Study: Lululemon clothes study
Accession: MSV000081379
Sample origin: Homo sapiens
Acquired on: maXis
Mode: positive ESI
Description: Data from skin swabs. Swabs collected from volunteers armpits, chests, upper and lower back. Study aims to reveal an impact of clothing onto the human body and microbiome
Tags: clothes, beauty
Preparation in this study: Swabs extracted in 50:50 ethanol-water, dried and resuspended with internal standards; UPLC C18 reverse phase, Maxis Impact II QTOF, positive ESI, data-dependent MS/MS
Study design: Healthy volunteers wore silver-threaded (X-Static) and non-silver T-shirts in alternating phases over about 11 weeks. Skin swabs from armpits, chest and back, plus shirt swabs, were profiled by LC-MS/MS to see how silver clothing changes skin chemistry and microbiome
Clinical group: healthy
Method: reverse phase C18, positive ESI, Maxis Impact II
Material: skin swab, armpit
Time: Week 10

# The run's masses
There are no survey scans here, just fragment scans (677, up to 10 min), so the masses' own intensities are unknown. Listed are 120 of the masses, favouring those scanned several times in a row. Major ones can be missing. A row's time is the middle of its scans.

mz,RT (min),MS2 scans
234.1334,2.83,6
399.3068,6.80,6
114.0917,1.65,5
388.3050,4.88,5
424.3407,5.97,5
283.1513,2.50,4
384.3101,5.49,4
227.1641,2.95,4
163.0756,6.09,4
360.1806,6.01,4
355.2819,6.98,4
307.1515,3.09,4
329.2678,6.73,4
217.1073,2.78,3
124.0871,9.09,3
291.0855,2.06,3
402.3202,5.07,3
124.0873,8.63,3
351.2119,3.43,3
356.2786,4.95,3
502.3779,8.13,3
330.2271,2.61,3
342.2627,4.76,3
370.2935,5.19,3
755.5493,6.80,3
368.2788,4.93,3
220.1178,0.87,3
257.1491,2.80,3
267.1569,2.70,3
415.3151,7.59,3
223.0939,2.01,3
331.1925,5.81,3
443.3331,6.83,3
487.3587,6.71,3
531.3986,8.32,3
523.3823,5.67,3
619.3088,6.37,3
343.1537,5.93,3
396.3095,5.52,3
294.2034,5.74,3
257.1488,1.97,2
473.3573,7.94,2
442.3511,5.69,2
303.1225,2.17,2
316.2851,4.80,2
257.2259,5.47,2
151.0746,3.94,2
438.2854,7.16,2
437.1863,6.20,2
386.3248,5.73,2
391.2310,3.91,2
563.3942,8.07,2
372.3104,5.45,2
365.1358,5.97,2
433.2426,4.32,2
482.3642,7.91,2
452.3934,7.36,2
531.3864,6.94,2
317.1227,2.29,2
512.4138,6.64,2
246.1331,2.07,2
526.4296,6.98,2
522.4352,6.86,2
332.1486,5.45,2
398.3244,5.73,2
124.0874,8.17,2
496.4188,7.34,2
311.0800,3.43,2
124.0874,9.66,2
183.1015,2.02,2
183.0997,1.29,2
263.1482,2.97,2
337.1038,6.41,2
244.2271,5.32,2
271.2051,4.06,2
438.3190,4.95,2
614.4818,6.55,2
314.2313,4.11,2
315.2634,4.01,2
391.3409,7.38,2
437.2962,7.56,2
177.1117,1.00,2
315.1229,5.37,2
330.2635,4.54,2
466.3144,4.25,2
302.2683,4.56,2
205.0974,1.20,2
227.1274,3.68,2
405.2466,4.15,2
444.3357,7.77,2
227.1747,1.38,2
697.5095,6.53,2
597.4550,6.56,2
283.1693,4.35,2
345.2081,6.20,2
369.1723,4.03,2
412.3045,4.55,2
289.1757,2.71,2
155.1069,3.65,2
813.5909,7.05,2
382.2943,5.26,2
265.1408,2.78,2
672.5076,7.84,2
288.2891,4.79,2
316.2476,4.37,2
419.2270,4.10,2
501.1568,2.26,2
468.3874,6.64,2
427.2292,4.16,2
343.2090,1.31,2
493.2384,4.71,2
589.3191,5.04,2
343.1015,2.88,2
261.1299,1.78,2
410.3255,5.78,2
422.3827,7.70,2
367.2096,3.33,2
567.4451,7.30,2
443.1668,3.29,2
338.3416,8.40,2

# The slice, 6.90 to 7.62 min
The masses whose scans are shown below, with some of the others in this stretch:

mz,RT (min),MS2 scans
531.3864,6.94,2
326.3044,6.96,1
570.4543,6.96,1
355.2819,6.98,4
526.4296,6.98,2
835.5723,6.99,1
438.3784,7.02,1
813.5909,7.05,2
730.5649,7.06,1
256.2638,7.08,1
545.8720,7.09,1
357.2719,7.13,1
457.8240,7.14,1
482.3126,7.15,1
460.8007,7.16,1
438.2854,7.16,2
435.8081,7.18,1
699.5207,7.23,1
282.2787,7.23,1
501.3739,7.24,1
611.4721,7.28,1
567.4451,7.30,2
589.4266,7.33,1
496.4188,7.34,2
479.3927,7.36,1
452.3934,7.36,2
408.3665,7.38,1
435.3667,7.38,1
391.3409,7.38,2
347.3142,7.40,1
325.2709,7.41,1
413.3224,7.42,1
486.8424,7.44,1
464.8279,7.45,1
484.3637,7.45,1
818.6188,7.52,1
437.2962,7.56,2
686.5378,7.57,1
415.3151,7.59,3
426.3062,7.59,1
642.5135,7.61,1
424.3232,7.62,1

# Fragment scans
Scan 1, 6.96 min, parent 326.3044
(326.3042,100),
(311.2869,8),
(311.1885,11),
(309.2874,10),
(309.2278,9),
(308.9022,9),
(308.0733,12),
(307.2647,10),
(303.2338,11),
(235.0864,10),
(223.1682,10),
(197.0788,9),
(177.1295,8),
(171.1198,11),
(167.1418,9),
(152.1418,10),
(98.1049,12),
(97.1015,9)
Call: Best ion formula, uncertain: C20H40NO2+.

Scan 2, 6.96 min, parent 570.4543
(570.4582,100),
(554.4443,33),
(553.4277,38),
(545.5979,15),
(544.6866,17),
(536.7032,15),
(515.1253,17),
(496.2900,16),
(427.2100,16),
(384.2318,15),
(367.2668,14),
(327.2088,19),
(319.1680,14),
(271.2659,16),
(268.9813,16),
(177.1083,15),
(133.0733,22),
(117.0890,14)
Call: Ion formula C29H64NO9+; adduct and structure open. A better scan would help confirm this.

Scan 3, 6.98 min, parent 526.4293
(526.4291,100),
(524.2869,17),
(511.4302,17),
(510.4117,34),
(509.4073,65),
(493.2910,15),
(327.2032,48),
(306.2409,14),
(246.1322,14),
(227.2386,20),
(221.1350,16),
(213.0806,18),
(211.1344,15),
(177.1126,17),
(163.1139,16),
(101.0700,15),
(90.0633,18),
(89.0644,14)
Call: Best ion formula, uncertain: C27H60NO8+. A better scan would help confirm this.

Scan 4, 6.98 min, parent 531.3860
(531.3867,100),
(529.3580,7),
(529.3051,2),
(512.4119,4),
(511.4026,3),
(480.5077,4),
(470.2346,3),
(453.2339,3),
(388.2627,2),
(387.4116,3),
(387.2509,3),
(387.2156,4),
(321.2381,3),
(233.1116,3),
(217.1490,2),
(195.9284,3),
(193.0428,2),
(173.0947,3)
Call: Best ion formula, uncertain: C27H56NaO8+. Another ion of the same compound would help confirm this.

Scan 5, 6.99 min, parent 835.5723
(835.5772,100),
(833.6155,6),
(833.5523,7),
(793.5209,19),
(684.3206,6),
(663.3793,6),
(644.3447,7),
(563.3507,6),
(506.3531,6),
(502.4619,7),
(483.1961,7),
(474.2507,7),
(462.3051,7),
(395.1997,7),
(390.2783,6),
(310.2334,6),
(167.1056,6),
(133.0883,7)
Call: Precursor loses C3H6 to 793.5209.

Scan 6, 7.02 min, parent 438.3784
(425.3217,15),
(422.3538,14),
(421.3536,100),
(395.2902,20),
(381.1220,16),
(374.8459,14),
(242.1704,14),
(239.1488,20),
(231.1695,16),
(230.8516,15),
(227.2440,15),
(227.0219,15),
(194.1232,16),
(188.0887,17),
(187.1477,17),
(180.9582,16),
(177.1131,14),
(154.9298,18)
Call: Ion formula C23H52NO6+; adduct and structure open. A better scan would help confirm this. Some main peaks are unassigned, so the spectrum may be mixed.

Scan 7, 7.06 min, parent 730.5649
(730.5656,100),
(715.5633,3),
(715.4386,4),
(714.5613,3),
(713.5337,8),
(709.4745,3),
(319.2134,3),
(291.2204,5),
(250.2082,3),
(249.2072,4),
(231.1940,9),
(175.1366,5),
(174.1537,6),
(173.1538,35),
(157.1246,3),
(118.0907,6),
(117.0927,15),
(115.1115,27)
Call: C37H80NO12+; most likely C37H76O12 as [M+NH4]+. No structure assigned. Estimated probability 0.75. Class: Organooxygen compounds. A better scan would help confirm this.
Peaks: m/z 115.1115 C7H15O+; m/z 117.0927 C6H13O2+; m/z 173.1538 C10H21O2+; m/z 231.1940 C13H27O3+; m/z 249.2072 C13H29O4+; m/z 319.2134 C16H31O6+; m/z 713.5337 C37H77O12+ (NH3 lost); m/z 730.5656 C37H80NO12+ (precursor)
Structure candidates for C37H76O12 [M+NH4]+, most likely first: CCCCOCC(C)OCC(C)OCC(C)OCC(C)OCC(C)OCC(C)OCC(C)OCC(C)OCC(C)OCC(C)OCC(C)O: 0.17; CCCCOC(C)COC(C)COC(C)COC(C)COC(C)COC(C)COC(C)COC(C)COC(C)COC(C)COC(C)CO: 0.07; other: 0.76

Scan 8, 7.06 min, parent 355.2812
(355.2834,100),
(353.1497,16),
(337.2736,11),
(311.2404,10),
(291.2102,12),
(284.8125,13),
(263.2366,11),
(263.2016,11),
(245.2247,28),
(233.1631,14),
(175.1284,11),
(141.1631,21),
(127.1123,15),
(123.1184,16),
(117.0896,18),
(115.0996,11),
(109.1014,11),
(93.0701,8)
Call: A weak lead: MG 18:2, C21H38O4, [M+H]+. Estimated probability 0.63.
Peaks: m/z 93.0701 C7H9+; m/z 109.1014 C8H13+; m/z 117.0896 C6H13O2+; m/z 123.1184 C9H15+; m/z 127.1123 C8H15O+; m/z 141.1631 C10H21+; m/z 245.2247 C18H29+; m/z 263.2366 C18H31O+ (C3H8O3 lost); m/z 337.2736 C21H37O3+ (H2O lost); m/z 355.2834 C21H39O4+ (precursor)

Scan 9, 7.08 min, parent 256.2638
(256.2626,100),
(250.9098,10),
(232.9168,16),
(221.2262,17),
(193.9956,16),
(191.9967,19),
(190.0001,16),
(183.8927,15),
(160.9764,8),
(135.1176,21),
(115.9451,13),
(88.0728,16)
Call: Best ion formula, uncertain: C16H34NO+.

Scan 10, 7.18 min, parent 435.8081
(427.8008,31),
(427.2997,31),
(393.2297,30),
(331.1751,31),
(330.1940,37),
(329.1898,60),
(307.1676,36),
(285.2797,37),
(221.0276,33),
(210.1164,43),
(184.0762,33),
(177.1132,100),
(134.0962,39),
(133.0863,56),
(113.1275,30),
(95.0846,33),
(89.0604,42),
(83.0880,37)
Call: Fragments with one fitting formula: 89.0604 C4H9O2+. Possible markers: 89.0604 (polyethylene glycol unit).

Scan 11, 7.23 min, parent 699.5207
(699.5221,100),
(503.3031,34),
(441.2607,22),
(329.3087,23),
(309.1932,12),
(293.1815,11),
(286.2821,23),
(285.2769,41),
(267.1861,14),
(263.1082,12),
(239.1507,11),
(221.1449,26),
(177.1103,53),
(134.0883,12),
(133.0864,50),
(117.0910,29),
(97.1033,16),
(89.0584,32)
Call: Best ion formula, uncertain: C36H75O12+. A better scan would help confirm this. Estimated probability 0.72.
Peaks: m/z 89.0584 C4H9O2+; m/z 117.0910 C6H13O2+; m/z 133.0864 C6H13O3+; m/z 177.1103 C8H17O4+; m/z 239.1507 C10H23O6+; m/z 285.2769 C18H37O2+; m/z 309.1932 C14H29O7+; m/z 329.3087 C20H41O3+; m/z 503.3031 C22H47O12+ (C14H28 lost); m/z 699.5221 C36H75O12+ (precursor)
Structure candidates for C36H74O12 [M+H]+, most likely first: CCCCCCCCCCCCCCOCCOCCOCCOCCOCCOCCOCCOCCOCCOCCOCCO: 0.13; other: 0.87

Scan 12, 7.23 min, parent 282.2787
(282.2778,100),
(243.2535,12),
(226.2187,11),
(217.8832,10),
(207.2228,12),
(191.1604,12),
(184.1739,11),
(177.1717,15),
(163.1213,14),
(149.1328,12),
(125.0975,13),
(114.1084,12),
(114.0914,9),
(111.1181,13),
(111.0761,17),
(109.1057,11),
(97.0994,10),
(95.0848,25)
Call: Best ion formula, uncertain: C18H36NO+.

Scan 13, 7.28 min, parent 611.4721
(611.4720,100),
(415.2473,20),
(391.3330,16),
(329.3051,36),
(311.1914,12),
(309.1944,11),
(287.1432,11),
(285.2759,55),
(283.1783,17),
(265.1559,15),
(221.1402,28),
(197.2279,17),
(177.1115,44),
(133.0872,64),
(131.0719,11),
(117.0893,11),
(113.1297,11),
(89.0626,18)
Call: C32H67O10+; most likely C32H66O10 as [M+H]+. No structure assigned. Estimated probability 0.75.
Peaks: m/z 117.0893 C6H13O2+; m/z 131.0719 C6H11O3+; m/z 133.0872 C6H13O3+; m/z 177.1115 C8H17O4+; m/z 197.2279 C14H29+; m/z 221.1402 C10H21O5+; m/z 265.1559 C19H21O+; m/z 283.1783 C12H27O7+; m/z 285.2759 C18H37O2+; m/z 309.1944 C14H29O7+; m/z 329.3051 C20H41O3+; m/z 611.4720 C32H67O10+ (precursor)
Structure candidates for C32H66O10 [M+H]+, most likely first: CCCCCCCCCCCCCCOCCOCCOCCOCCOCCOCCOCCOCCOCCO: 0.38; CC(C)(C)OCCCCCCCCCCCCOCCOCCOCCOCCOCCOCCOCCOCCO: 0.11; CCCCCCCCCCCCOCCCCOCCOCCOCCOCCOCCOCCOCCOCCO: 0.04; CCCCCCCCCCCCOCCC(C)OCCOCCOCCOCCOCCOCCOCCOCCO: 0.04; other: 0.43

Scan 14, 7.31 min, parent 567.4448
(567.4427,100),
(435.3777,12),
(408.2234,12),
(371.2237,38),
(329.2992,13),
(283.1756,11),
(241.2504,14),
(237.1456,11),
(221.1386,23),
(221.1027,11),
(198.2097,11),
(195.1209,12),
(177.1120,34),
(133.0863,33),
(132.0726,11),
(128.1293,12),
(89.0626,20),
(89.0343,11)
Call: Best ion formula, uncertain: C30H63O9+. A better scan would help confirm this.

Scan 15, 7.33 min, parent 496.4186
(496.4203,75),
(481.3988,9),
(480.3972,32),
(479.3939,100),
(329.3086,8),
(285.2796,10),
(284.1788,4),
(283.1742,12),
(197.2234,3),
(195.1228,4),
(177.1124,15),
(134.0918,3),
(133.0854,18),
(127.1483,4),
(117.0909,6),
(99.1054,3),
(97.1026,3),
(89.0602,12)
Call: [M+NH4]+ of C26H54O7; a weak lead is 3,6,9,12,15,18-Hexaoxadotriacontan-1-ol, CCCCCCCCCCCCCCOCCOCCOCCOCCOCCOCCO or something close to it. Estimated probability 0.65. Class: Organooxygen compounds.
Peaks: m/z 117.0909 C6H13O2+; m/z 283.1742 C12H27O7+; m/z 479.3939 C26H55O7+ (NH3 lost); m/z 496.4203 C26H58NO7+ (precursor)

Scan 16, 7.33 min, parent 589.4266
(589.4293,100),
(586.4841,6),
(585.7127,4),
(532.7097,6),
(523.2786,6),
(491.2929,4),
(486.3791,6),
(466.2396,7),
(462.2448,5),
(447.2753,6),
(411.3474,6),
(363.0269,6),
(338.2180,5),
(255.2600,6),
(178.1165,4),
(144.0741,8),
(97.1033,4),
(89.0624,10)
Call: Best ion formula, uncertain: C30H62NaO9+. Another ion of the same compound would help confirm this.

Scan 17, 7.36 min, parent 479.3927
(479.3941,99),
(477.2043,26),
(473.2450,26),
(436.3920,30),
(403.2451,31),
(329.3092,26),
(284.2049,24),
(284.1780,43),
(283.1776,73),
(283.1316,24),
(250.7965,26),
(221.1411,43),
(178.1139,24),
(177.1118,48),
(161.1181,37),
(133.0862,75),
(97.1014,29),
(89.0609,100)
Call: Comes out with scan 15, and the two masses fit one molecule, C26H54O7, as [M+NH4]+ there and [M+H]+ here. The ion is then C26H55O7+.
Peaks: m/z 97.1014 C7H13+; m/z 161.1181 C8H17O3+; m/z 283.1776 C12H27O7+ (C14H28 lost); m/z 479.3941 C26H55O7+ (precursor)
Structure candidates for C26H54O7 [M+H]+, most likely first: 3,6,9,12,15,18-Hexaoxadotriacontan-1-ol, CCCCCCCCCCCCCCOCCOCCOCCOCCOCCOCCO: 0.38; CCCCCCCCCCOCCOCCOCCOCCOCCOCCCCCCO: 0.05; CCCCCCCCCCCCCCC(O)COCCOCCOCCOCCOCCO: 0.04; other: 0.53

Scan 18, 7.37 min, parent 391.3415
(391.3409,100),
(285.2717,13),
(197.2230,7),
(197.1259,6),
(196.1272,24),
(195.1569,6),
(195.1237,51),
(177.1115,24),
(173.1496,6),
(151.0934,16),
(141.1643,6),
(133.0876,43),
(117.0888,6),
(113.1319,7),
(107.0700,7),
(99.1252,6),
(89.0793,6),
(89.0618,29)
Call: C22H47O5+; most likely C22H46O5 as [M+H]+. No structure assigned. A better scan would help confirm this. Estimated probability 0.82.
Peaks: m/z 107.0700 C4H11O3+; m/z 113.1319 C8H17+; m/z 141.1643 C10H21+; m/z 195.1237 C8H19O5+ (C14H28 lost); m/z 391.3409 C22H47O5+ (precursor)
Structure candidates for C22H46O5 [M+H]+, most likely first: 2-[2-[2-(2-tetradecoxyethoxy)ethoxy]ethoxy]ethanol, CCCCCCCCCCCCCCOCCOCCOCCOCCO: 0.31; 2-[2-[2-(2-tetradecan-6-yloxyethoxy)ethoxy]ethoxy]ethanol, CCCCCCCCC(CCCCC)OCCOCCOCCOCCO: 0.04; 1-[2-[2-[2-(2-heptoxyethoxy)ethoxy]ethoxy]ethoxy]heptane, CCCCCCCOCCOCCOCCOCCOCCCCCCC: 0.04; 1-[2-[2-[2-(2-hexoxyethoxy)ethoxy]ethoxy]ethoxy]octane, CCCCCCCCOCCOCCOCCOCCOCCCCCC: 0.04; 2-[2-[2-(2-tetradecan-7-yloxyethoxy)ethoxy]ethoxy]ethanol, CCCCCCCC(CCCCCC)OCCOCCOCCOCCO: 0.04; other: 0.53

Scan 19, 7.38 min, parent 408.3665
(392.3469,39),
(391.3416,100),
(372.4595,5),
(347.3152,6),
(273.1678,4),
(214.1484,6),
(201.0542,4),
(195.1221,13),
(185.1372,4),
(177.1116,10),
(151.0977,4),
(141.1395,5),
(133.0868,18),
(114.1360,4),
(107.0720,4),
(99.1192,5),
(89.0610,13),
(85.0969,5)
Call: Elutes with scan 18, and together they fit one molecule, C22H46O5, as [M+H]+ there and [M+NH4]+ here. [M+NH4]+ of C22H46O5; a weak lead is 2-[2-[2-(2-tetradecoxyethoxy)ethoxy]ethoxy]ethanol, CCCCCCCCCCCCCCOCCOCCOCCOCCO or something close to it. Estimated probability 0.59. Class: Organooxygen compounds.
Peaks: m/z 107.0720 C4H11O3+; m/z 151.0977 C6H15O4+; m/z 195.1221 C8H19O5+; m/z 347.3152 C20H43O4+ (C2H7NO lost); m/z 391.3416 C22H47O5+ (NH3 lost)

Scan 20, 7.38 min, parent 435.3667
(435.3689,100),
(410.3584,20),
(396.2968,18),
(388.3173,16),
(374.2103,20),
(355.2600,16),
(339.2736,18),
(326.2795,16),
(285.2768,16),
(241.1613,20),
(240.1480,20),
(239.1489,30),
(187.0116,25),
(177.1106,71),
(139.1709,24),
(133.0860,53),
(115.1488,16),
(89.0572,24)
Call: C24H51O6+; most likely C24H50O6 as [M+H]+. No structure assigned.

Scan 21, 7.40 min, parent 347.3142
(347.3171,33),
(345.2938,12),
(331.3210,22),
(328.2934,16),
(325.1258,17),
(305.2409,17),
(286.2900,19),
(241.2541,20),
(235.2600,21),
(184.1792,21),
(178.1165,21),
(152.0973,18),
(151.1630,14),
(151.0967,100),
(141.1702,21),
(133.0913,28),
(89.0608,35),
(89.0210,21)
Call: Best ion formula, uncertain: C20H43O4+. A better scan would help confirm this.

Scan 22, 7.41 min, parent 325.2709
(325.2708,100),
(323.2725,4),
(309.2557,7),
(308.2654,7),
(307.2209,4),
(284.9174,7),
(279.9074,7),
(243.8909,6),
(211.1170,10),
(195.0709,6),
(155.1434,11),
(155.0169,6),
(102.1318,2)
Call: Ion formula C18H38NaO3+; adduct and structure open. Another ion of the same compound would help confirm this.

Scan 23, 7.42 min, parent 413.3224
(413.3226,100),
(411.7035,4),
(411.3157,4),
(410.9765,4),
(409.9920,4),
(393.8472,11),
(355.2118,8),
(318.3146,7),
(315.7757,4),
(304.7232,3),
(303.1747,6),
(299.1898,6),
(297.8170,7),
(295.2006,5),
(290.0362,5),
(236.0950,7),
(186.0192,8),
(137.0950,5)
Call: Elutes with scan 19, and the two masses fit one molecule, C22H46O5, as [M+NH4]+ there and [M+Na]+ here. The ion is then C22H46NaO5+.

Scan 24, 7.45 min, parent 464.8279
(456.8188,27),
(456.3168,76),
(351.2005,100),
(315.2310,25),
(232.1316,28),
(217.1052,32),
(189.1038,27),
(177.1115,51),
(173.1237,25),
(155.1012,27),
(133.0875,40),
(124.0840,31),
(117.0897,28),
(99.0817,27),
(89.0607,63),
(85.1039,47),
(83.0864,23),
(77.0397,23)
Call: Fragments with one fitting formula: 89.0607 C4H9O2+, 83.0864 C6H11+. Possible markers: 89.0607 (polyethylene glycol unit).

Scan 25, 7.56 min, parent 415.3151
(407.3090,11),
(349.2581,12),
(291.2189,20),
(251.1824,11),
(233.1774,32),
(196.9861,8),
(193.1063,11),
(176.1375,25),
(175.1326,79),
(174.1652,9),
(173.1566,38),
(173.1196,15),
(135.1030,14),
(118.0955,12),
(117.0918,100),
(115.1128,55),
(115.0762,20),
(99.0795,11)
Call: No confident match or formula.

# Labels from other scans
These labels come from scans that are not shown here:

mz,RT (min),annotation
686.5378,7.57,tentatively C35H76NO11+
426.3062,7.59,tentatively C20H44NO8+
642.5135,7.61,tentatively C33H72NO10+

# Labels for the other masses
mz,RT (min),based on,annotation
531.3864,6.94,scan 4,"tentatively C27H56NaO8+, in a PEG-type series, so probably a contaminant"
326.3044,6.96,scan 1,tentatively C20H40NO2+
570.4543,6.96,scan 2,probably C29H64NO9+
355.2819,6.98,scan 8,"tentatively MG 18:2, C21H38O4 [M+H]+, though it lies in a PEG-type series"
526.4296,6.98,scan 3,tentatively C27H60NO8+
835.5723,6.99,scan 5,unknown
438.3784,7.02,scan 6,probably C23H52NO6+ (the spectrum may be mixed)
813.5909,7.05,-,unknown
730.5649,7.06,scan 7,probably C37H76O12 [M+NH4]+
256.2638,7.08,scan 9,tentatively C16H34NO+
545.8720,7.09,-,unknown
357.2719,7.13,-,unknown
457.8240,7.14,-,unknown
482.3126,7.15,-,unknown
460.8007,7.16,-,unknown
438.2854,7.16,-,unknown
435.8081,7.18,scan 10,unknown
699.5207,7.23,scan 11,tentatively C36H75O12+
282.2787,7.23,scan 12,tentatively C18H36NO+
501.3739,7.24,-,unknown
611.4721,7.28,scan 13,probably C32H66O10 [M+H]+
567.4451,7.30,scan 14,tentatively C30H63O9+
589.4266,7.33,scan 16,tentatively C30H62NaO9+
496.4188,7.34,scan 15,"tentatively 3,6,9,12,15,18-Hexaoxadotriacontan-1-ol or an isomer, C26H54O7 [M+NH4]+, usually a lab contaminant"
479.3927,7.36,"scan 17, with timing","probably [M+H]+ of the molecule that gives 496.4188 (tentatively 3,6,9,12,15,18-Hexaoxadotriacontan-1-ol or an isomer), usually a lab contaminant"
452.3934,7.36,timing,probably [M+NH4]+ of the molecule that gives 435.3667 (C24H50O6)
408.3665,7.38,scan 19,"tentatively 2-[2-[2-(2-tetradecoxyethoxy)ethoxy]ethoxy]ethanol or an isomer, C22H46O5 [M+NH4]+, usually a lab contaminant"
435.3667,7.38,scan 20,probably C24H50O6 [M+H]+
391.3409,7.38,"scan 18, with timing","probably [M+H]+ of the molecule that gives 408.3665 (C22H46O5), usually a lab contaminant"
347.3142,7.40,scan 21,tentatively C20H43O4+
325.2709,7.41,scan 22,probably C18H38NaO3+
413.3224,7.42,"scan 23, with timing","probably [M+Na]+ of the molecule that gives 408.3665 (C22H46O5), usually a lab contaminant"
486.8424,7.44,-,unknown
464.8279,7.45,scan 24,unknown
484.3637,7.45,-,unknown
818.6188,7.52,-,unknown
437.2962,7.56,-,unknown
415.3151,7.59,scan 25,unknown
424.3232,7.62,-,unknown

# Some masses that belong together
- At 7.34 min, 2 masses probably come from one molecule, tentatively 3,6,9,12,15,18-Hexaoxadotriacontan-1-ol or an isomer (C26H54O7), usually a lab contaminant: 496.4188 [M+NH4]+ and 479.3927 [M+H]+.
- At 7.38 min, 3 masses probably come from one molecule, tentatively 2-[2-[2-(2-tetradecoxyethoxy)ethoxy]ethoxy]ethanol or an isomer (C22H46O5), usually a lab contaminant: 408.3665 [M+NH4]+, 391.3409 [M+H]+ and 413.3224 [M+Na]+.
- At 7.38 min, 2 masses probably come from one molecule, C24H50O6: 435.3667 [M+H]+ and 452.3934 [M+NH4]+.